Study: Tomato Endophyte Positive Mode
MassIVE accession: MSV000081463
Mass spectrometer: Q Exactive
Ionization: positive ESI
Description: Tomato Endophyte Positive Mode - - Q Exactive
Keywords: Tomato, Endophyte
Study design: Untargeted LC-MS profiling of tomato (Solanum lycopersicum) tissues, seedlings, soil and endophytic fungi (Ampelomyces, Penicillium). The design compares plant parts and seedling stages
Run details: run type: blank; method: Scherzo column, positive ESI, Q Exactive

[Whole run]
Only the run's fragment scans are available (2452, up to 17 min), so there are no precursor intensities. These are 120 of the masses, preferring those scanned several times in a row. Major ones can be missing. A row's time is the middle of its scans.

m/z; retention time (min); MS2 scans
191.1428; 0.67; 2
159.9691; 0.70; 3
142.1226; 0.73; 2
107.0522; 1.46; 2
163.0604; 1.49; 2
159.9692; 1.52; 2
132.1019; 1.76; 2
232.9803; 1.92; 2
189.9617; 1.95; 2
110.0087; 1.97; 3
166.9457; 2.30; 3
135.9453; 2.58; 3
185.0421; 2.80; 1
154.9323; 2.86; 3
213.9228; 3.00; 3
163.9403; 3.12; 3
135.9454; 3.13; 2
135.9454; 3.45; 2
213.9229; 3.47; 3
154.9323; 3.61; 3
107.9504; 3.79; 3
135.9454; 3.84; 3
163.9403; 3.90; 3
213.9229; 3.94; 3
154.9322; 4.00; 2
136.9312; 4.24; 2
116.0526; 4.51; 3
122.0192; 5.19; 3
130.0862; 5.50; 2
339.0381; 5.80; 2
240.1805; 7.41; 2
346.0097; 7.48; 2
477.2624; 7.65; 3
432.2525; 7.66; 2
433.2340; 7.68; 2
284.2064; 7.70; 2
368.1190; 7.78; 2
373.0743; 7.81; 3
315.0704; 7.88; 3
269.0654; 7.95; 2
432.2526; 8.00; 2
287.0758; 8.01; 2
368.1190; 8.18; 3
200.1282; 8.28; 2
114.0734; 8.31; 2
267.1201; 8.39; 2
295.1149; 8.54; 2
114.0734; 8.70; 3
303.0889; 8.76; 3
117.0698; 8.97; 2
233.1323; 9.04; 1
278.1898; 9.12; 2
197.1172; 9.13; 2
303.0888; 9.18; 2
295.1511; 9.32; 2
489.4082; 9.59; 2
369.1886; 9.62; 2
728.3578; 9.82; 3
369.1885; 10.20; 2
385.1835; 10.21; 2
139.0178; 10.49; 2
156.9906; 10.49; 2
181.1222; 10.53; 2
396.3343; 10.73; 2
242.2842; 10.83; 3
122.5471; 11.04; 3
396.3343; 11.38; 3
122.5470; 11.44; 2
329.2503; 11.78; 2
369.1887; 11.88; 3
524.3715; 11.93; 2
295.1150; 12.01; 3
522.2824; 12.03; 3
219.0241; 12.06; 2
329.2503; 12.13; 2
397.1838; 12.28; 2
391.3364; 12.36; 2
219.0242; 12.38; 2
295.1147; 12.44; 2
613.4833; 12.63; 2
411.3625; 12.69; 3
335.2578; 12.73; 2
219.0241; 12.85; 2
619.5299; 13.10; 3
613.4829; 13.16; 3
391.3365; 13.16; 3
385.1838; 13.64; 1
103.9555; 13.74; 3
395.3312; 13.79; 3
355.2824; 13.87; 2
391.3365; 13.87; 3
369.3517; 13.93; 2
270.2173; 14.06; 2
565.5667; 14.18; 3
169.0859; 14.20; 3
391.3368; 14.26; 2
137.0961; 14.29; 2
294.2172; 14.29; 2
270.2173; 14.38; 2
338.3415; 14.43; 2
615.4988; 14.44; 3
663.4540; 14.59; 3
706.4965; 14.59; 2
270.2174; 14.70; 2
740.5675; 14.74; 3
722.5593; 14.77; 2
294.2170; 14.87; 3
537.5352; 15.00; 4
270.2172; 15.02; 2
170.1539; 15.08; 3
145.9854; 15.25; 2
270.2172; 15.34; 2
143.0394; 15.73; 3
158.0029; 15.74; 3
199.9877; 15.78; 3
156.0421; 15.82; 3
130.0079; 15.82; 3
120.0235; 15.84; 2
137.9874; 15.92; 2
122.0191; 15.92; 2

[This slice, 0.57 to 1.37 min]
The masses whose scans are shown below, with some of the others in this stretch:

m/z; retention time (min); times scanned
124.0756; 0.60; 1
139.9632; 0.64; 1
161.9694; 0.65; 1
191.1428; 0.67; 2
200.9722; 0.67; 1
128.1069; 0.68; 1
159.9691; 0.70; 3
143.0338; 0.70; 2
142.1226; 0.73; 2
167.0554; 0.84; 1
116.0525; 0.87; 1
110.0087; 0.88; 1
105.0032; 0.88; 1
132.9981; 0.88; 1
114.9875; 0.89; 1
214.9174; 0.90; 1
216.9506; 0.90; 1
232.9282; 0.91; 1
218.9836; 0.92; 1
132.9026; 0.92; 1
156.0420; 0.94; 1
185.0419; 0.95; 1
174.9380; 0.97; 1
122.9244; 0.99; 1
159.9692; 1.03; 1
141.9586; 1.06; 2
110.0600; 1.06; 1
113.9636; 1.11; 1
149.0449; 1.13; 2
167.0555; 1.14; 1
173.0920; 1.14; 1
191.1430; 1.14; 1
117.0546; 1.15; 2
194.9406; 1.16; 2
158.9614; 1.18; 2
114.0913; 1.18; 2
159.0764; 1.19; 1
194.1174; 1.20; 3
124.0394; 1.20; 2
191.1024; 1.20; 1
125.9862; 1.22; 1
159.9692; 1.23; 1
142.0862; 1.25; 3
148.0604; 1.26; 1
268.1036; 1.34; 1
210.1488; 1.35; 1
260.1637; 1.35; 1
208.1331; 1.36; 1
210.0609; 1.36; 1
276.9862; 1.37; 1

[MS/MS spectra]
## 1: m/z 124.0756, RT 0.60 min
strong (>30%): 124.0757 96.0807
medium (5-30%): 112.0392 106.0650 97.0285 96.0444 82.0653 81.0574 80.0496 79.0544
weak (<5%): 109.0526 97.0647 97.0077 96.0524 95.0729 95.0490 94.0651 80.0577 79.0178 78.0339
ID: The ion is C7H10NO+. (p = 1.00).
Peaks: 79.0544 C6H7+ (loss of CH3NO); 80.0496 C5H6N+ (loss of C2H4O); 82.0653 C5H8N+ (loss of C2H2O); 96.0444 C5H6NO+ (loss of C2H4); 96.0807 C6H10N+ (loss of CO); 106.0650 C7H8N+ (loss of H2O); 124.0757 precursor

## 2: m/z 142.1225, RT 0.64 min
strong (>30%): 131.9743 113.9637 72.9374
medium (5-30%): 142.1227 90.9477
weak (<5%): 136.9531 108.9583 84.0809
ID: Likely inorganic or metal-containing ion. (p = 0.80)

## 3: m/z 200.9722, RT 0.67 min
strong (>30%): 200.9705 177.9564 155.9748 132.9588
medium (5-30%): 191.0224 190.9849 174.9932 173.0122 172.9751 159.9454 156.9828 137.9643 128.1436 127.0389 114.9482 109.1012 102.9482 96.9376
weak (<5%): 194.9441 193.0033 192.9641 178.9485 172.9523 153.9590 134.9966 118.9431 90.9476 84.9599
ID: Likely inorganic or metal-containing ion. (p = 0.80)

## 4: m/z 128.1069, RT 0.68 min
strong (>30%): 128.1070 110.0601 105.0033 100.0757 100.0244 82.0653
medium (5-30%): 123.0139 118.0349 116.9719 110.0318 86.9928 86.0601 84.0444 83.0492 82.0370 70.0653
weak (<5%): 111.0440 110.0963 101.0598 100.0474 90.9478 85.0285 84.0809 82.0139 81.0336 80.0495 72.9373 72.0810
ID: Likely formula C7H13NO ([M+H]+, ion C7H14NO+).

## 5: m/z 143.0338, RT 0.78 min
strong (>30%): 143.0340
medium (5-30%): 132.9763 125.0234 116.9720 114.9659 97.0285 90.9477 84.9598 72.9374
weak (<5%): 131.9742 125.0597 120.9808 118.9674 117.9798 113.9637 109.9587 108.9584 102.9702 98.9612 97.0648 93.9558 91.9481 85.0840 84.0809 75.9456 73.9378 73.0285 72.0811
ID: Losses from the precursor: H2O to 125.0234, CH2O2 to 97.0285. By mass alone: 125.0234 C6H5O3+, 97.0285 C5H5O2+, 73.0285 C3H5O2+.

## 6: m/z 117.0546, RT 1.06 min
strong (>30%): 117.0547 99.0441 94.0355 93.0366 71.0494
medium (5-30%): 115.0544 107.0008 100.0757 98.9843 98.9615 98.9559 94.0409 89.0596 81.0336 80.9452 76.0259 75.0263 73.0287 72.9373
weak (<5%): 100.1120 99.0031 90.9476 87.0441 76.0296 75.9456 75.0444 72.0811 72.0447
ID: Likely formula C5H8O3 ([M+H]+, ion C5H9O3+). (p = 0.86).
Peaks: 71.0494 C4H7O+ (loss of CH2O2); 73.0287 C3H5O2+ (loss of C2H4O); 75.0444 C3H7O2+ (loss of C2H2O); 81.0336 C5H5O+ (loss of 2 H2O); 89.0596 C4H9O2+ (loss of CO); 99.0441 C5H7O2+ (loss of H2O); 117.0547 precursor

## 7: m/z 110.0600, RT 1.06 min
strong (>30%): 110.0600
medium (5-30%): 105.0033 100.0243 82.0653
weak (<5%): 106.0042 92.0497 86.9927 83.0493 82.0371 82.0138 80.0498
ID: The ion is C6H8NO+.

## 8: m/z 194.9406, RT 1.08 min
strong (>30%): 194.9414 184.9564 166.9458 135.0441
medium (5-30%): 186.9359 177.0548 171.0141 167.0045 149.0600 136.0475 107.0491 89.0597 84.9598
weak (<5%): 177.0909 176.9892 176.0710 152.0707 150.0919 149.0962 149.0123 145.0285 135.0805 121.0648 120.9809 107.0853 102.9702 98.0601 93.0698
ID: Losses from the precursor: CO to 166.9458.

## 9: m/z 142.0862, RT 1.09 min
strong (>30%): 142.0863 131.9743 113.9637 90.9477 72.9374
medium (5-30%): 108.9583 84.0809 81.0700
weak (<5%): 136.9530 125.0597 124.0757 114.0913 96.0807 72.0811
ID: Tentative composition C7H12NO2+. Much of the strong signal is not assigned to this ion.

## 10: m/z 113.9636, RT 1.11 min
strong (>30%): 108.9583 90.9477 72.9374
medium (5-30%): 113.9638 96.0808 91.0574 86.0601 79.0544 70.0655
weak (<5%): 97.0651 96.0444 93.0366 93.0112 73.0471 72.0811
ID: Reads as iron adduct ion (FeC2H4NO+). (p = 0.97)

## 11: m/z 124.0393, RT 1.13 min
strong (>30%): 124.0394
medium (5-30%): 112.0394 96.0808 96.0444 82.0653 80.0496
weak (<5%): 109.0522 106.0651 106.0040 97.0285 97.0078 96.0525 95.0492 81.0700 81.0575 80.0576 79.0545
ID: Tentative composition C6H6NO2+. This spectrum alone may not be enough to confirm it. (p = 0.70).
Candidates for C6H5NO2 [M+H]+, with the chance of each: nicotinic acid, O=C(O)c1cccnc1 29%; Isonicotinic acid, O=C(O)c1ccncc1 3%; none of these 68%
Peaks: 80.0496 C5H6N+ (loss of CO2); 96.0444 C5H6NO+ (loss of CO); 97.0285 C5H5O2+ (loss of HCN); 124.0394 precursor

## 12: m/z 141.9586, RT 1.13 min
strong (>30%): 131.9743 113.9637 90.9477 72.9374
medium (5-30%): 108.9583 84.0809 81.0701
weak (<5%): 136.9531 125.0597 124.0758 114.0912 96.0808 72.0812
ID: Likely inorganic or metal-containing ion. (p = 0.80)

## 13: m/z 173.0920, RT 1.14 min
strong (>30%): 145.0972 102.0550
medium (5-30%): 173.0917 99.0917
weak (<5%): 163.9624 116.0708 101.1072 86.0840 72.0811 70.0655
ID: The ion is C7H13N2O3+. (p = 1.00). Class: Carboxylic acids and derivatives.
Peaks: 99.0917 C5H11N2+ (loss of C2H2O3); 101.1072 C5H13N2+ (loss of C2O3); 102.0550 C4H8NO2+ (loss of C3H5NO); 145.0972 C6H13N2O2+ (loss of CO); 173.0917 precursor

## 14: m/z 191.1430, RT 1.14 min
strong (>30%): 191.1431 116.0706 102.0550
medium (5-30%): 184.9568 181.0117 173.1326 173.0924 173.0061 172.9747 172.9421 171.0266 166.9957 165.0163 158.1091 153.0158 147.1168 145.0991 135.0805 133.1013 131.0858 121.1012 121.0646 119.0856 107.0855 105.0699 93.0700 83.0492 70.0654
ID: Tentative composition C13H19O+.

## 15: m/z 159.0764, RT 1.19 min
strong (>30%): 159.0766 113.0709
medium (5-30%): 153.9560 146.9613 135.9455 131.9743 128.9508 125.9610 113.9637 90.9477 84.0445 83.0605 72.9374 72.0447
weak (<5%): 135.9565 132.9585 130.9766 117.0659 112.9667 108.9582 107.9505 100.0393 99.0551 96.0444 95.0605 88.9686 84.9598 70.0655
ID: [M+H]+ of C6H10N2O3; best candidate, uncertain: 5-hydroxyectoine, CC1=NC(C(=O)O)C(O)CN1. (p = 0.58).
Candidates for C6H10N2O3 [M+H]+, with the chance of each: 5-hydroxyectoine, CC1=NC(C(=O)O)C(O)CN1 58%; 7-oxo-1,4-diazepane-2-carboxylic acid, O=C1CCNCC(C(=O)O)N1 3%; none of these 39%
Peaks: 70.0655 C4H8N+ (loss of C2H3NO3); 72.0447 C3H6NO+ (loss of C3H5NO2); 83.0605 C4H7N2+ (loss of C2H4O3); 84.0445 C4H6NO+ (loss of C2H5NO2); 113.0709 C5H9N2O+ (loss of CH2O2); 117.0659 C4H9N2O2+ (loss of C2H2O); 159.0766 precursor

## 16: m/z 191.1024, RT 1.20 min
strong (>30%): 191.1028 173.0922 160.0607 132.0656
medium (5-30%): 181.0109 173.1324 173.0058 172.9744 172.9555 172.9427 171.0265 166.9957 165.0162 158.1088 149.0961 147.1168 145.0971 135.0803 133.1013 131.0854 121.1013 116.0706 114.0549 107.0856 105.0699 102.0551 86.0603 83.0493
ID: Likely formula C7H14N2O4 ([M+H]+, ion C7H15N2O4+). (p = 0.82). Class: Carboxylic acids and derivatives.
Peaks: 83.0493 C5H7O+; 86.0603 C4H8NO+; 102.0551 C4H8NO2+ (loss of C3H7NO2); 114.0549 C5H8NO2+ (loss of C2H7NO2); 116.0706 C5H10NO2+ (loss of C2H5NO2); 132.0656 C5H10NO3+ (loss of C2H5NO); 145.0971 C6H13N2O2+ (loss of CH2O2); 160.0607 C6H10NO4+ (loss of CH5N); 173.0922 C7H13N2O3+ (loss of H2O); 191.1028 precursor

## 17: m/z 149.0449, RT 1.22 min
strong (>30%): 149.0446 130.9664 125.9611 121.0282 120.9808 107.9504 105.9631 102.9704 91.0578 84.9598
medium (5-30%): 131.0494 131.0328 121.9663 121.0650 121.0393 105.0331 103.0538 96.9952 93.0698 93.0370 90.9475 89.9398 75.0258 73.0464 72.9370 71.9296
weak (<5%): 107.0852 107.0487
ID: By mass alone: 121.0393 C6H5N2O+, 105.0331 C7H5O+, 103.0538 C8H7+.

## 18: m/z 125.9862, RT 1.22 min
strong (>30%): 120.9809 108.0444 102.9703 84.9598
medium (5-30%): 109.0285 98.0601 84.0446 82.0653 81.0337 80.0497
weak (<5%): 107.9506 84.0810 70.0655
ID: Reads as calcium adduct ion (CaC3H4NO2+). (p = 0.65)

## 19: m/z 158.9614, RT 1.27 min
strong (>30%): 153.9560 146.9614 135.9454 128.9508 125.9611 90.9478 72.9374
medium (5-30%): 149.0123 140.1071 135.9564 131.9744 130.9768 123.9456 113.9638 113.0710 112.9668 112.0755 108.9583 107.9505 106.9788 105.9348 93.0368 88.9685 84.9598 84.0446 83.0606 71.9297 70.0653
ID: Likely salt cluster ion. (p = 0.80)

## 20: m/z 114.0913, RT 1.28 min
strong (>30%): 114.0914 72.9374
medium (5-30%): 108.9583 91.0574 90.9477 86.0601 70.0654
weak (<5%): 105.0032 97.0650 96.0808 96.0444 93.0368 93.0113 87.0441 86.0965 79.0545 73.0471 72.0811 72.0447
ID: Tentative composition C6H12NO+.

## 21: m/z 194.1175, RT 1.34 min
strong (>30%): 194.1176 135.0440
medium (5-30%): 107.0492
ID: The ion is C11H16NO2+. (p = 0.99).
Peaks: 107.0492 C7H7O+ (loss of C4H9NO); 135.0440 C8H7O2+ (loss of C3H9N); 194.1176 precursor

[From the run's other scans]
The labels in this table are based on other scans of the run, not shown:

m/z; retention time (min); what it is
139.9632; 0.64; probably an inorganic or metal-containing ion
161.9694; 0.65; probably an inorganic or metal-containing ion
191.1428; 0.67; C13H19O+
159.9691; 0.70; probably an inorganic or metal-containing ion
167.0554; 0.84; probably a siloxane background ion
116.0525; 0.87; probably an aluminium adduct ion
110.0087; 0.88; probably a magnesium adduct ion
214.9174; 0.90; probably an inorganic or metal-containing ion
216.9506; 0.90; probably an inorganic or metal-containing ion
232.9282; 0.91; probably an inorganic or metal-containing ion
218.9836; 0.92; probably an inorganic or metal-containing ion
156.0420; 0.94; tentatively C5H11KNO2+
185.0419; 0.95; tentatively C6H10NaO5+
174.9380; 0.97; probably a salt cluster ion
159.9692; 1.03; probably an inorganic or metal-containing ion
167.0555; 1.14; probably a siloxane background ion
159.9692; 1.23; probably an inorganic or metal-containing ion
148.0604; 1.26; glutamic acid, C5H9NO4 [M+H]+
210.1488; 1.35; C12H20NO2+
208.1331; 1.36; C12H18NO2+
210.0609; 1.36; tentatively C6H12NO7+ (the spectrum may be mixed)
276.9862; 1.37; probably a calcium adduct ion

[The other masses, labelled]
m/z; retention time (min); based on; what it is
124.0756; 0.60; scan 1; C7H10NO+
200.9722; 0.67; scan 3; probably an inorganic or metal-containing ion
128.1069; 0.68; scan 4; probably C7H13NO [M+H]+
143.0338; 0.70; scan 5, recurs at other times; unlabelled (perhaps background, or a peak's tail)
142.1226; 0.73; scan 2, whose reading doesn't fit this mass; unlabelled
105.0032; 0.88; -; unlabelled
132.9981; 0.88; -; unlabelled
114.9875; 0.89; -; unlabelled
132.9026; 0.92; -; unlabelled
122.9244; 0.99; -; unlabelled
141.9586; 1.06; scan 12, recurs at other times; probably an inorganic or metal-containing ion (perhaps background, or a peak's tail)
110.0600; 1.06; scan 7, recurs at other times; probably C6H8NO+ (perhaps background, or a peak's tail)
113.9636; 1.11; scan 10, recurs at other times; probably an iron adduct ion (perhaps background, or a peak's tail)
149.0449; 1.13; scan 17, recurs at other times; unlabelled (perhaps background, or a peak's tail)
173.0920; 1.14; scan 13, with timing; probably [M+H-H2O]+ of the molecule that gives 191.1024 (C7H14N2O4)
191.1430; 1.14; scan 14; tentatively C13H19O+
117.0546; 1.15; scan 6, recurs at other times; probably C5H8O3 [M+H]+ (perhaps background, or a peak's tail)
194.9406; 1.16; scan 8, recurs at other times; unlabelled (perhaps background, or a peak's tail)
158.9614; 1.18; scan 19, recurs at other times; probably a salt cluster ion (perhaps background, or a peak's tail)
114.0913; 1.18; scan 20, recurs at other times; tentatively C6H12NO+ (perhaps background, or a peak's tail)
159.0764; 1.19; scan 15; tentatively 5-hydroxyectoine, C6H10N2O3 [M+H]+
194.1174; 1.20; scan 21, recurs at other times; C11H16NO2+ (perhaps background, or a peak's tail)
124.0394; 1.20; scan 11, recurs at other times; tentatively C6H6NO2+ (perhaps background, or a peak's tail)
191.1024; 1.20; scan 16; probably C7H14N2O4 [M+H]+
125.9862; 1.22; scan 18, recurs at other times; probably a calcium adduct ion (perhaps background, or a peak's tail)
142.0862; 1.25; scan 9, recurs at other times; tentatively C7H12NO2+ (the spectrum may be mixed) (perhaps background, or a peak's tail)
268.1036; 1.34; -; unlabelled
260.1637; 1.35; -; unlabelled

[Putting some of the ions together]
- At 1.20 min, 2 masses probably come from one molecule, C7H14N2O4: 191.1024 [M+H]+ and 173.0920 [M+H-H2O]+.